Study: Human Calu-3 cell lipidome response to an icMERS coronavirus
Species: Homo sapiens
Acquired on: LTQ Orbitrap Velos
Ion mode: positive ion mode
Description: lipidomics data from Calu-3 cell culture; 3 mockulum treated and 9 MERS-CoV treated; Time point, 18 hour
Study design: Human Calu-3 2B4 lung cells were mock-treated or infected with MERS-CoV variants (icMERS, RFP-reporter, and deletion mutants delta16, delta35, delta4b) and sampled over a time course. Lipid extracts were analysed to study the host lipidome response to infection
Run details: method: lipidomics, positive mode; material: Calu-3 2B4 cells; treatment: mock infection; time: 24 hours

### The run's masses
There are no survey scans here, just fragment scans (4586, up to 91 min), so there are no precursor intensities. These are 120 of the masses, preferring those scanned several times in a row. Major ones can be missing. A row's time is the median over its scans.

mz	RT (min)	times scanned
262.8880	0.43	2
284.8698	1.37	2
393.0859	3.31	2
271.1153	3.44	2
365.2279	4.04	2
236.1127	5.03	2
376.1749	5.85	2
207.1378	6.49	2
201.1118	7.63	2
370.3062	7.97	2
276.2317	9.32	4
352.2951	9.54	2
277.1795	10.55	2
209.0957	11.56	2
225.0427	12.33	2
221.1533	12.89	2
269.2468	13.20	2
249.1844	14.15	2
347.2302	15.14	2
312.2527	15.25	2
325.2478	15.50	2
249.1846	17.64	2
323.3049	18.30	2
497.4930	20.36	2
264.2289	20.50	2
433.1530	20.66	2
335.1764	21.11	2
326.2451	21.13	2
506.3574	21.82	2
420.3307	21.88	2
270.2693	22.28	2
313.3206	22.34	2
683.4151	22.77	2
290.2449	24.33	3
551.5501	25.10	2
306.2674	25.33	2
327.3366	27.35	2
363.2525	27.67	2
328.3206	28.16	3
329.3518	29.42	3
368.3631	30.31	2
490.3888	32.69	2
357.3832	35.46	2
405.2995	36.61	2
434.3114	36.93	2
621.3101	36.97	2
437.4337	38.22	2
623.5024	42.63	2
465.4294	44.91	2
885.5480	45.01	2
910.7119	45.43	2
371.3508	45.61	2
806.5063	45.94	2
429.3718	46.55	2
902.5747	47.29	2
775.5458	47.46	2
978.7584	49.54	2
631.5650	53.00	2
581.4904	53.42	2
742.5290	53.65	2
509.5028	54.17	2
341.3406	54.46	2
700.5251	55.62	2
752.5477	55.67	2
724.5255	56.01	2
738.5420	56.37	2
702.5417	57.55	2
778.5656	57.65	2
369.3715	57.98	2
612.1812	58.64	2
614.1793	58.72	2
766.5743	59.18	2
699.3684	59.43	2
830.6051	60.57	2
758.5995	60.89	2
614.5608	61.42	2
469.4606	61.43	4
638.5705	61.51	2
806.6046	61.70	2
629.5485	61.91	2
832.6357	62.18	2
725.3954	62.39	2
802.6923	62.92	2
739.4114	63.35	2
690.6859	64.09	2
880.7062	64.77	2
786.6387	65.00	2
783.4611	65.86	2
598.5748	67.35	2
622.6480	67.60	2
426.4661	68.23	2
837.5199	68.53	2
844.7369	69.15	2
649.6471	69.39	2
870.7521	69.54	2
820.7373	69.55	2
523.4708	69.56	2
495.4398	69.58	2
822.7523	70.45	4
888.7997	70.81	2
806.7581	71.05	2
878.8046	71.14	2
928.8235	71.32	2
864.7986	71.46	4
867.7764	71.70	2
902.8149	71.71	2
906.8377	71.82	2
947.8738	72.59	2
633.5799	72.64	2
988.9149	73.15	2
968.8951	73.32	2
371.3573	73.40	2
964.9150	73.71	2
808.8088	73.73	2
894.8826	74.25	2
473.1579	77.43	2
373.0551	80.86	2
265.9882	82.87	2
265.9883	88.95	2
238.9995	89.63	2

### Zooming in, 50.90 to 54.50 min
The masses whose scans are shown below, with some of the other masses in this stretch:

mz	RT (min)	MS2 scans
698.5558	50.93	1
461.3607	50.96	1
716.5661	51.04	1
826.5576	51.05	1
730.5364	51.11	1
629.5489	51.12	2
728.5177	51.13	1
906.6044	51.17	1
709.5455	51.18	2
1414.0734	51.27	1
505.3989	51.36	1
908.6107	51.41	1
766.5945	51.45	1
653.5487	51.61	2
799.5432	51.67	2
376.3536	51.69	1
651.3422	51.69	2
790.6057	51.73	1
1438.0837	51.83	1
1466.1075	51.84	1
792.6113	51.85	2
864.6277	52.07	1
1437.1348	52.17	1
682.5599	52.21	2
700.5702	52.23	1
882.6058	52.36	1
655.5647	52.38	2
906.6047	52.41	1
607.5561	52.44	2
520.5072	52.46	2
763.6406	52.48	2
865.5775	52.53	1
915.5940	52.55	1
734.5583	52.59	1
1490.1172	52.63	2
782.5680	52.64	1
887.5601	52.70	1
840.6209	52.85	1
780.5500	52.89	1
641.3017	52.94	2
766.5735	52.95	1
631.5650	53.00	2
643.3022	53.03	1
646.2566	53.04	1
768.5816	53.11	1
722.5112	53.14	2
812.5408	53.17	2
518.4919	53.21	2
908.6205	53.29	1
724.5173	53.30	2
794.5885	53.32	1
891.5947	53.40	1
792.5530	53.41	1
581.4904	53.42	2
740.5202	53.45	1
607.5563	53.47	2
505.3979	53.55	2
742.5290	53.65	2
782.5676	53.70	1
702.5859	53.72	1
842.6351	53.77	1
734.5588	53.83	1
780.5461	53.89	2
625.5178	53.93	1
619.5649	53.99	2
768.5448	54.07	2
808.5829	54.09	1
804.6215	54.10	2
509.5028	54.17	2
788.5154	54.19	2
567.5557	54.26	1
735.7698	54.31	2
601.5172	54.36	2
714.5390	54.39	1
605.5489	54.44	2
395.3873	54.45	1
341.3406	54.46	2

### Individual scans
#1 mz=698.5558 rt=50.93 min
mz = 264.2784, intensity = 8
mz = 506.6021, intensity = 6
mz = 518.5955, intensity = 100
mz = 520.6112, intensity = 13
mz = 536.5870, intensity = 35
Reads as inorganic or metal-containing ion. Estimated probability 0.80.

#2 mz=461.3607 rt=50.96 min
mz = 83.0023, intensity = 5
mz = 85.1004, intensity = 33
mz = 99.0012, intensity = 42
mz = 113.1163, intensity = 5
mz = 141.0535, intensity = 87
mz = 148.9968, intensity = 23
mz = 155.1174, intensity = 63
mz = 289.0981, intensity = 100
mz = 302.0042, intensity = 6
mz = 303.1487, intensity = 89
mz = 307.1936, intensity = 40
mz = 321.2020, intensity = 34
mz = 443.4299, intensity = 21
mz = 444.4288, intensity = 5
Tentative composition C29H49O4+. A better scan would help confirm this. Much of the strong signal is not assigned to this ion.

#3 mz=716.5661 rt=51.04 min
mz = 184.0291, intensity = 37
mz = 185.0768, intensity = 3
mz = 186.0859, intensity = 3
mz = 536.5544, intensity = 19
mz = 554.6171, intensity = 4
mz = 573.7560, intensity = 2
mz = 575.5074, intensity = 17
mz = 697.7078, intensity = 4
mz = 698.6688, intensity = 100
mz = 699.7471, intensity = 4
Tentative composition C40H78NO9+. A better scan would help confirm this. Much of the strong signal is not assigned to this ion.

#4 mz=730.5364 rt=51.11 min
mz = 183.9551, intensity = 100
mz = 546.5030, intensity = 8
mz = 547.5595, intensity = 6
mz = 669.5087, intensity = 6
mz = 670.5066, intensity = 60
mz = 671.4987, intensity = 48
Tentative composition C40H77NO8P+. A better scan would help confirm this. Estimated probability 0.70.
Peaks: 671.4987 C38H72O7P+ loss of C2H5NO

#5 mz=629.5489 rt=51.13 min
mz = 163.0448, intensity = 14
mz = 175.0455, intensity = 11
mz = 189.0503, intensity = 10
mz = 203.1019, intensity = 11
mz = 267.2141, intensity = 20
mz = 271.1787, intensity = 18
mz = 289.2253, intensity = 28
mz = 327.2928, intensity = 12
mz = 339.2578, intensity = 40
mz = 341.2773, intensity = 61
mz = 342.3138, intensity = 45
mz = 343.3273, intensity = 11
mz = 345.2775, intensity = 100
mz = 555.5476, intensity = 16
Tentative composition C41H73O4+. Much of the strong signal is not assigned to this ion.

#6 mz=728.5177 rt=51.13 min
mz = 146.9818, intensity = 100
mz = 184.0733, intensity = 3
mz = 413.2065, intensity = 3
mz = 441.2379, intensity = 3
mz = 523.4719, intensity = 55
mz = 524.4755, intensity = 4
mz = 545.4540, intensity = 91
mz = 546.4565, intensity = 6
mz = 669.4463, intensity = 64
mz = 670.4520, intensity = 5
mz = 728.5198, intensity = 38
C38H76NNaO8P+; most likely C38H76NO8P as [M+Na]+. No structure assigned. Estimated probability 0.90.
Peaks: 728.5198 C38H76NNaO8P+ (precursor); 669.4463 C35H67NaO8P+ loss of C3H9N; 523.4719 C33H63O4+; 146.9818 C2H5NaO4P+

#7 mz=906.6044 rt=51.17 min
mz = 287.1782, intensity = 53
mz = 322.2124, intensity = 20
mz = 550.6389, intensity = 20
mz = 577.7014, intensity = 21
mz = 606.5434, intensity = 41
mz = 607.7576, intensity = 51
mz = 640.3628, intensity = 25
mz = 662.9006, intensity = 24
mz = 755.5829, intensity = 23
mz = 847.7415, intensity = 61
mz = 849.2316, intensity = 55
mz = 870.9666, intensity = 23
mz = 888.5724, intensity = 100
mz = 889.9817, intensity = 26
Tentative composition C47H89NO13P+. A better scan would help confirm this. Much of the strong signal is not assigned to this ion.

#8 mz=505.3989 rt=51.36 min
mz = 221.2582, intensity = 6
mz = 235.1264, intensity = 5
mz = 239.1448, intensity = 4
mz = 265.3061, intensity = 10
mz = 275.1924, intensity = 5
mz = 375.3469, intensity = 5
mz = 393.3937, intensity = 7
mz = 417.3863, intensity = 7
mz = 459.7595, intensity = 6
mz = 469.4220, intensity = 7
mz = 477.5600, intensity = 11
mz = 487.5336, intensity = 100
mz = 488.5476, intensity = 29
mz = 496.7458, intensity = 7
Composition C30H53N2O4+; not identified further. A better scan would help confirm this. Much of the strong signal is not assigned to this ion.

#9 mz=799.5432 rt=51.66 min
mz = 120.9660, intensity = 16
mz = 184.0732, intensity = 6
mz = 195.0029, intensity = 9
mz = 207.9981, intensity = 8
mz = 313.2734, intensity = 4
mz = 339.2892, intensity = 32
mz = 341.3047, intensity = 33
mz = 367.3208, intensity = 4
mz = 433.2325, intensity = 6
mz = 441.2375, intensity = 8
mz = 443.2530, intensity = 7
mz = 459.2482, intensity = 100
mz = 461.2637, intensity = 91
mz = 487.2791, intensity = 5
Tentative composition C42H81NaO10P+.
Peaks: 487.2791 C23H45NaO7P+; 461.2637 C21H43NaO7P+; 459.2482 C21H41NaO7P+; 443.2530 C21H41NaO6P+; 441.2375 C21H39NaO6P+; 433.2325 C19H39NaO7P+; 341.3047 C21H41O3+; 339.2892 C21H39O3+; 195.0029 C3H9NaO6P+

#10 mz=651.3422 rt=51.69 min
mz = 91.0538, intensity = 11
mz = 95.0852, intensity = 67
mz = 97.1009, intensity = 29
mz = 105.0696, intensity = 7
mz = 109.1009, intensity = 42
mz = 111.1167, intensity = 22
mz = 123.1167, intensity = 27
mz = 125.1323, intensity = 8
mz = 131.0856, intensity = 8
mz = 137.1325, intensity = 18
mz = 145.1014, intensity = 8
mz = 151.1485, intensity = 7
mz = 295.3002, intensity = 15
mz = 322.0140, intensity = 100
Fragments with one fitting formula: 151.1485 C11H19+, 145.1014 C11H13+, 137.1325 C10H17+, 131.0856 C10H11+, 125.1323 C9H17+, 123.1167 C9H15+, 111.1167 C8H15+, 109.1009 C8H13+, 105.0696 C8H9+, 97.1009 C7H13+, 95.0852 C7H11+, 91.0538 C7H7+. Tentative formulas, best first: C40H47N2O6+ 0.14. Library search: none.

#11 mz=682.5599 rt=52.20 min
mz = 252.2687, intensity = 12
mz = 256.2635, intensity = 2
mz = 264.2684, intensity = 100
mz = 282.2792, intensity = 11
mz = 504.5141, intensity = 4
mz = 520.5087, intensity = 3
Probably HexCer 34:1;O2, C40H77NO8, as [M+H-H2O]+. Estimated probability 0.81.
Peaks: 282.2792 C18H36NO+; 264.2684 C18H34N+; 252.2687 C17H34N+

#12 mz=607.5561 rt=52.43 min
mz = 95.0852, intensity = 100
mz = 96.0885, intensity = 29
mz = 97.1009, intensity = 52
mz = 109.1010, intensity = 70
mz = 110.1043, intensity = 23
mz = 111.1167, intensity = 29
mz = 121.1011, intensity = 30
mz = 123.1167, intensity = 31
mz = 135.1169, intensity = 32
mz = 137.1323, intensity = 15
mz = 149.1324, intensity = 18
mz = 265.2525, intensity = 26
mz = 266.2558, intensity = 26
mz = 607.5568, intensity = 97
Tentative composition C39H73O4+.

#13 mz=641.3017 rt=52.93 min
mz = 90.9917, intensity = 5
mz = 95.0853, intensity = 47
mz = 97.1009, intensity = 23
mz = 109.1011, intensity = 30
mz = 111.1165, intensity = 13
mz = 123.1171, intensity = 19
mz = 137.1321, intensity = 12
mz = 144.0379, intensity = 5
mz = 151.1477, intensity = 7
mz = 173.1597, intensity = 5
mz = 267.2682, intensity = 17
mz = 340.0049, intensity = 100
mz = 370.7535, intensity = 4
Fragments with one fitting formula: 151.1477 C11H19+, 137.1321 C10H17+, 123.1171 C9H15+, 111.1165 C8H15+, 109.1011 C8H13+, 97.1009 C7H13+, 95.0853 C7H11+. Formula: undetermined. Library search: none.

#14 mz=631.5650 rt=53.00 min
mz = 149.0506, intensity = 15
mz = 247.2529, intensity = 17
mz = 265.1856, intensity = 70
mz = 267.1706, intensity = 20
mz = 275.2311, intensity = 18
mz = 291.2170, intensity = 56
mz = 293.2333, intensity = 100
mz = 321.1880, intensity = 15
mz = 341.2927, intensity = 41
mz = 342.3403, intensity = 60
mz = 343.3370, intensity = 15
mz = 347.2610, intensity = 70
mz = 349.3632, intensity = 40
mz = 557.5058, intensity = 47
Tentative composition C41H75O4+. A better scan would help confirm this. Much of the strong signal is not assigned to this ion.

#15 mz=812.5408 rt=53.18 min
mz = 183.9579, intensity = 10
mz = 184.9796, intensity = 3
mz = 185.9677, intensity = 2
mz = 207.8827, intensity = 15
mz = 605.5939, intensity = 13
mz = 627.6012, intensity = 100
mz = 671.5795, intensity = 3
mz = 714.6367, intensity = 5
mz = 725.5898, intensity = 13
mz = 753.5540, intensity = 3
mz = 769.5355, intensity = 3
Composition C44H79NO10P+; not identified further. A better scan would help confirm this. Much of the strong signal is not assigned to this ion.

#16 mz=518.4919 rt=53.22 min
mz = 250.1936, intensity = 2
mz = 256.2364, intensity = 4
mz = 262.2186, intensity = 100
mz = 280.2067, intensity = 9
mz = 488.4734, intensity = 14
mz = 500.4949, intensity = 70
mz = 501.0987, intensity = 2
Composition C34H64NO2+; not identified further. A better scan would help confirm this.

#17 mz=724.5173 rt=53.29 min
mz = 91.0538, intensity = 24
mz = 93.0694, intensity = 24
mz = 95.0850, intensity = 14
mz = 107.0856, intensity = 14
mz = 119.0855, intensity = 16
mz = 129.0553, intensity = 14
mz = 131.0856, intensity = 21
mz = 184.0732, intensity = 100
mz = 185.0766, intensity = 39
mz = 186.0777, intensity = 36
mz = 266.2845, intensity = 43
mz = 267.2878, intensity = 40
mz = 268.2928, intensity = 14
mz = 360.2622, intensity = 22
Tentative composition C41H73NO7P+. What was isolated is the M+2 isotope of that ion. Estimated probability 0.89.

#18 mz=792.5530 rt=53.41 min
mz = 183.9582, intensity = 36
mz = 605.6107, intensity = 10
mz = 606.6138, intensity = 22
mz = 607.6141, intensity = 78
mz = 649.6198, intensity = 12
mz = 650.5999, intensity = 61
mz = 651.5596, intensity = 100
Tentative composition C45H79NO8P+.

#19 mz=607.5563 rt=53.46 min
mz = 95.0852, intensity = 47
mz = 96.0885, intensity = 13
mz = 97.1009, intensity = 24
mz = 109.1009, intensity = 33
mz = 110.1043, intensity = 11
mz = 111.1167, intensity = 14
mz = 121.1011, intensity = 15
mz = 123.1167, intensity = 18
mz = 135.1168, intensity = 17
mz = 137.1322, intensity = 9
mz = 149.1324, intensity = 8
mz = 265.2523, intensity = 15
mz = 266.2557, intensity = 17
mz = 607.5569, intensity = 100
Fragments with one fitting formula: 149.1324 C11H17+, 137.1322 C10H17+, 135.1168 C10H15+, 123.1167 C9H15+, 121.1011 C9H13+, 111.1167 C8H15+, 109.1009 C8H13+, 97.1009 C7H13+, 95.0852 C7H11+. Tentative formulas, best first: C41H71N2O+ 0.11. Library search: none.

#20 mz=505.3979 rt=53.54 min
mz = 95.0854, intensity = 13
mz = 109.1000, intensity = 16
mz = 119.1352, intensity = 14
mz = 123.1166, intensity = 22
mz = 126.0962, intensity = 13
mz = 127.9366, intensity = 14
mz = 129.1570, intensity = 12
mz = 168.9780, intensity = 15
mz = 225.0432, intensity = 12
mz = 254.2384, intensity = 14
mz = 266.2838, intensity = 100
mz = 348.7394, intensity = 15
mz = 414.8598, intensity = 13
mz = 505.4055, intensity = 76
Tentative composition C30H53N2O4+. A better scan would help confirm this.

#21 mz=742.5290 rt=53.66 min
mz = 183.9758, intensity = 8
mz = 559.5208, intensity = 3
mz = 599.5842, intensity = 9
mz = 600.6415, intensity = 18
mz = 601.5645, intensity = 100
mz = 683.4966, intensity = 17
Tentative composition C41H75NO8P+. What was isolated is the M+2 isotope of that ion.

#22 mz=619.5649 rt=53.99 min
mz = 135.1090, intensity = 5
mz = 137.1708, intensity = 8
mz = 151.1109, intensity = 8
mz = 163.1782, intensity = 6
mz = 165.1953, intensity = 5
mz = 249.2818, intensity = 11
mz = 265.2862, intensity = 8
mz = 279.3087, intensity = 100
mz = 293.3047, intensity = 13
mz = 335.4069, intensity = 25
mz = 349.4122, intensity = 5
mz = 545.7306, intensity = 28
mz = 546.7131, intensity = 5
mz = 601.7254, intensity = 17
Composition C40H75O4+; not identified further. A better scan would help confirm this. Much of the strong signal is not assigned to this ion.

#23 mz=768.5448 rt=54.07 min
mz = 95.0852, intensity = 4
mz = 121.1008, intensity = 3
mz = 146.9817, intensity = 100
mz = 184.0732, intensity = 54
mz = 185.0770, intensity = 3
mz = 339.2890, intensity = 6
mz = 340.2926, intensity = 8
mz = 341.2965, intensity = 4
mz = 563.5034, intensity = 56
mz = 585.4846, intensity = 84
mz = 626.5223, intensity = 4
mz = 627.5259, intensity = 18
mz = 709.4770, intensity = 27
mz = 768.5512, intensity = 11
Tentative composition C43H77NO8P+. What was isolated is the M+2 isotope of that ion.

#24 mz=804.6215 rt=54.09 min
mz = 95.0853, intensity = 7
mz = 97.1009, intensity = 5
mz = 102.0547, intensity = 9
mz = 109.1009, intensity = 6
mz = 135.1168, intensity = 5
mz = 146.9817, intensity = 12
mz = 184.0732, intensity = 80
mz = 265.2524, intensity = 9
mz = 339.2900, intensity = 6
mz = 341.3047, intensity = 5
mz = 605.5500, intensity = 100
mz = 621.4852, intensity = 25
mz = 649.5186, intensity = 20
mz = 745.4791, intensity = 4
Fragments with one fitting formula: 109.1009 C8H13+, 102.0547 C4H8NO2+, 97.1009 C7H13+, 95.0853 C7H11+. Formula: undetermined. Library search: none.

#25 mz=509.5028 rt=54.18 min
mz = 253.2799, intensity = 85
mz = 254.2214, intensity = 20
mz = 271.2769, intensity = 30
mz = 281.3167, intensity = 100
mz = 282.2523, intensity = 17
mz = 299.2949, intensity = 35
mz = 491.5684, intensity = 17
Composition C32H65N2O2+; not identified further. A better scan would help confirm this.

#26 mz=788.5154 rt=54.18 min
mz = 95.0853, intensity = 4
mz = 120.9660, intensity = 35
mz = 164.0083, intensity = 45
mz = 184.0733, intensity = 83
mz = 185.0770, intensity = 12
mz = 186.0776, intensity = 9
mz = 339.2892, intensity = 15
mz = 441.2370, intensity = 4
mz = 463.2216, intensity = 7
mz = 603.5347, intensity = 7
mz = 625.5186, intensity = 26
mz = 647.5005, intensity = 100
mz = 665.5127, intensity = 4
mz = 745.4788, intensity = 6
Tentative composition C43H76NNaO8P+. Estimated probability 0.84. Class: Glycerophospholipids.
Peaks: 745.4788 C41H71NaO8P+ loss of C2H5N; 647.5005 C41H68NaO4+ loss of C2H8NO4P; 603.5347 C39H71O4+ loss of C4H5NNaO4P; 463.2216 C23H37NaO6P+; 441.2370 C21H39NaO6P+; 339.2892 C21H39O3+; 164.0083 C2H8NNaO4P+

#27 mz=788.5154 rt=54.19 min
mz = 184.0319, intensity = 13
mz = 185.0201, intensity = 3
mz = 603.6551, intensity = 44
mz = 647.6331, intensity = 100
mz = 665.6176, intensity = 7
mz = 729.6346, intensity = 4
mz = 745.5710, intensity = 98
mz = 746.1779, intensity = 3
Tentative composition C43H76NNaO8P+. A better scan would help confirm this. Much of the strong signal is not assigned to this ion.

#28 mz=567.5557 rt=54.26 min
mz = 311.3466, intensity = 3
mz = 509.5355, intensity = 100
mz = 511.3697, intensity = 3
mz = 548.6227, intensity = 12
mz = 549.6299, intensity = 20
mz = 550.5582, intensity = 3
Reads as inorganic or metal-containing ion. A better scan would help confirm this. Estimated probability 0.78.

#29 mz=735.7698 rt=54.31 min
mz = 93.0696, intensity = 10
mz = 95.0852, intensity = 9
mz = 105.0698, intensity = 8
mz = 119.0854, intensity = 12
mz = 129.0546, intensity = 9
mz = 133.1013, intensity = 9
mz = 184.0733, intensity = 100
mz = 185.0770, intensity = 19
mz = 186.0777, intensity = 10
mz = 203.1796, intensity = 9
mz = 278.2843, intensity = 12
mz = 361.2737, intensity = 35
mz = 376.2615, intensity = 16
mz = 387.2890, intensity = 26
Fragments with one fitting formula: 133.1013 C10H13+, 129.0546 C6H9O3+, 119.0854 C9H11+, 105.0698 C8H9+, 95.0852 C7H11+, 93.0696 C7H9+. Formula: undetermined. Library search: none.

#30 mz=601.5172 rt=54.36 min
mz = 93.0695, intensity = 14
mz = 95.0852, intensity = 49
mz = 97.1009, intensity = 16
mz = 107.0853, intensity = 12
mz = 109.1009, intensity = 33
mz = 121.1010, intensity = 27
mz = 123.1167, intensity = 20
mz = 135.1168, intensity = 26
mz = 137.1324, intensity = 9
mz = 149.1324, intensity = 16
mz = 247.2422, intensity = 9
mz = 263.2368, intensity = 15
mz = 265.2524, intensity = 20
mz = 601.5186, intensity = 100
C39H69O4+; most likely C39H70O5 as [M+H-H2O]+. No structure assigned. Estimated probability 0.84.
Peaks: 601.5186 C39H69O4+ (precursor); 265.2524 C18H33O+; 263.2368 C18H31O+; 247.2422 C18H31+; 149.1324 C11H17+; 137.1324 C10H17+; 135.1168 C10H15+; 123.1167 C9H15+; 121.1010 C9H13+; 109.1009 C8H13+; 107.0853 C8H11+; 97.1009 C7H13+; 95.0852 C7H11+; 93.0695 C7H9+

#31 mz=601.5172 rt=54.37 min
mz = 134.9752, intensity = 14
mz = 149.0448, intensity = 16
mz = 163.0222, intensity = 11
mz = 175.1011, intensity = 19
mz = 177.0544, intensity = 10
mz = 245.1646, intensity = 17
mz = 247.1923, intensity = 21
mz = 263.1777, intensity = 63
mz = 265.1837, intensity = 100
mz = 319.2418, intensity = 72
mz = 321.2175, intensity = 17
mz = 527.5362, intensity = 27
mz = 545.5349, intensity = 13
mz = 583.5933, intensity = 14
Tentative composition C39H69O4+. A better scan would help confirm this. Much of the strong signal is not assigned to this ion.

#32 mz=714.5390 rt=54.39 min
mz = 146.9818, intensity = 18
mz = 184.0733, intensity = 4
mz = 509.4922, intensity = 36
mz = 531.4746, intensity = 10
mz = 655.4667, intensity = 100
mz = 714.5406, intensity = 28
Probably PC O-30:0, C38H78NO7P, as [M+Na]+. Estimated probability 0.89.
Peaks: 714.5406 C38H78NNaO7P+ (precursor); 655.4667 C35H69NaO7P+ loss of C3H9N; 509.4922 C33H65O3+; 146.9818 C2H5NaO4P+

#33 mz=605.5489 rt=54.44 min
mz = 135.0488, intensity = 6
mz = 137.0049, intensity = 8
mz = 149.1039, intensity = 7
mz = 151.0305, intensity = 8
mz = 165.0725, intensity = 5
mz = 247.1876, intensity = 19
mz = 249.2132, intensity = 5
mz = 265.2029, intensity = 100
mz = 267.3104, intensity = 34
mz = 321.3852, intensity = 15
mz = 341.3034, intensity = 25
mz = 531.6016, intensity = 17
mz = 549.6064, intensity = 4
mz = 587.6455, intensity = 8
Tentative composition C39H73O4+. Much of the strong signal is not assigned to this ion.

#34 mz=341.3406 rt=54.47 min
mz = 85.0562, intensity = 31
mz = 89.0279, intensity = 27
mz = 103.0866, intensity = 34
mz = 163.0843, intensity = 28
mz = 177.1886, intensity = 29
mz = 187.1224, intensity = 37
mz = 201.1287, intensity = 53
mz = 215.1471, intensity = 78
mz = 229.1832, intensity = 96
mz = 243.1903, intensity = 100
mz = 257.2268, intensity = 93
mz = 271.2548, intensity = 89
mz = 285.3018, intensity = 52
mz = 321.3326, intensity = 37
Composition C22H45O2+; not identified further. A better scan would help confirm this. Much of the strong signal is not assigned to this ion.

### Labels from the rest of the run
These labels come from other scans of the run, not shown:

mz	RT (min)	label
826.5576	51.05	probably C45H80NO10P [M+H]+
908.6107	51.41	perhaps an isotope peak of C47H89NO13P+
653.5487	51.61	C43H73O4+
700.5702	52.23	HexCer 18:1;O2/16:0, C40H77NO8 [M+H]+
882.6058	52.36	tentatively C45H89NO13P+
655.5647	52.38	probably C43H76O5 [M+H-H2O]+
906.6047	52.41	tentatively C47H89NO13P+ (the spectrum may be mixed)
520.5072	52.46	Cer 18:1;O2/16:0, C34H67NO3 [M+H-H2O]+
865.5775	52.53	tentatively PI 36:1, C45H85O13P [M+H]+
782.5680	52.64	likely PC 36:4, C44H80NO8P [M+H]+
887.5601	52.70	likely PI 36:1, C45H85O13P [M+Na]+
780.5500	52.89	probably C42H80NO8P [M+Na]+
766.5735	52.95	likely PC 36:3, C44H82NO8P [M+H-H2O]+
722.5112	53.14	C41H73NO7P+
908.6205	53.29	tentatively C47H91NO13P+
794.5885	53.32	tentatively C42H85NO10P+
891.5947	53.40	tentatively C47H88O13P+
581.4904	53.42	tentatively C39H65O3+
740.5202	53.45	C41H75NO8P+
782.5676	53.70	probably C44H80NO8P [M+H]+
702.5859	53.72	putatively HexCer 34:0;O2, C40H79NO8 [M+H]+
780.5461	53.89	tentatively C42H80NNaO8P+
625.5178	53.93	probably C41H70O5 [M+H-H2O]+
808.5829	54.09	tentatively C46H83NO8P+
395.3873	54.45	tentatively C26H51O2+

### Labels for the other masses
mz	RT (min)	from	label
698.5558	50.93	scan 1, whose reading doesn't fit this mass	not assigned
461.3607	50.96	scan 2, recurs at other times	tentatively C29H49O4+ (the spectrum may be mixed) (perhaps background, or a peak's tail)
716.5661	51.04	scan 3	tentatively C40H78NO9+ (the spectrum may be mixed)
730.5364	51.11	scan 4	tentatively C40H77NO8P+
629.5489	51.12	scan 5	tentatively C41H73O4+ (the spectrum may be mixed)
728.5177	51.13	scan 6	probably C38H76NO8P [M+Na]+
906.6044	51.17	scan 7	tentatively C47H89NO13P+ (the spectrum may be mixed)
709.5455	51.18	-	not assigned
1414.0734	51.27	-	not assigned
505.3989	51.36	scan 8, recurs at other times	probably C30H53N2O4+ (the spectrum may be mixed) (perhaps background, or a peak's tail)
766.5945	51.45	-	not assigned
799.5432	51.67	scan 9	tentatively C42H81NaO10P+
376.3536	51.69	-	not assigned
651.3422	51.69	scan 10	not assigned
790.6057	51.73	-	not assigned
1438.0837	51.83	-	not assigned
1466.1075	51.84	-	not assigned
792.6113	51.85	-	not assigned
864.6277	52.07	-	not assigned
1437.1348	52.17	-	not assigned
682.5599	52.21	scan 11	likely HexCer 34:1;O2, C40H77NO8 [M+H-H2O]+
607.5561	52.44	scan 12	perhaps an isotope peak of C39H73O4+
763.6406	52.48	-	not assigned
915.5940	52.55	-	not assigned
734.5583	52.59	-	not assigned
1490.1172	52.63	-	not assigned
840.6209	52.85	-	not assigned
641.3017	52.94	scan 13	not assigned
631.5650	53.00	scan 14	tentatively C41H75O4+ (the spectrum may be mixed)
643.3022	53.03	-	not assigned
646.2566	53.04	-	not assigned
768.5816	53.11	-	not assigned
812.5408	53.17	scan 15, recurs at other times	probably C44H79NO10P+ (the spectrum may be mixed) (perhaps background, or a peak's tail)
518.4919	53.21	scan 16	probably C34H64NO2+
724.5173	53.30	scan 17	perhaps an isotope peak of C41H73NO7P+
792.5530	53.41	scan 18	tentatively C45H79NO8P+
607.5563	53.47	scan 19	not assigned
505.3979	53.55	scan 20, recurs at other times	tentatively C30H53N2O4+ (perhaps background, or a peak's tail)
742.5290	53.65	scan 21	perhaps an isotope peak of C41H75NO8P+
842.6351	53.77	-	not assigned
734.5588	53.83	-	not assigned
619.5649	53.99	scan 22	probably C40H75O4+ (the spectrum may be mixed)
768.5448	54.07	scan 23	perhaps an isotope peak of C43H77NO8P+
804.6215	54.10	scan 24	not assigned
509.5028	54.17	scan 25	probably C32H65N2O2+
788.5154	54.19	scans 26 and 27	tentatively C43H76NNaO8P+
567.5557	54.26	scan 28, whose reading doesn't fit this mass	not assigned
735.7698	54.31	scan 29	not assigned
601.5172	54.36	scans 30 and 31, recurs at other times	probably C39H70O5 [M+H-H2O]+ (perhaps background, or a peak's tail)
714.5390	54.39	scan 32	likely PC O-30:0, C38H78NO7P [M+Na]+
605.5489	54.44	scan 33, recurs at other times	tentatively C39H73O4+ (the spectrum may be mixed) (perhaps background, or a peak's tail)
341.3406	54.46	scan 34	probably C22H45O2+ (the spectrum may be mixed)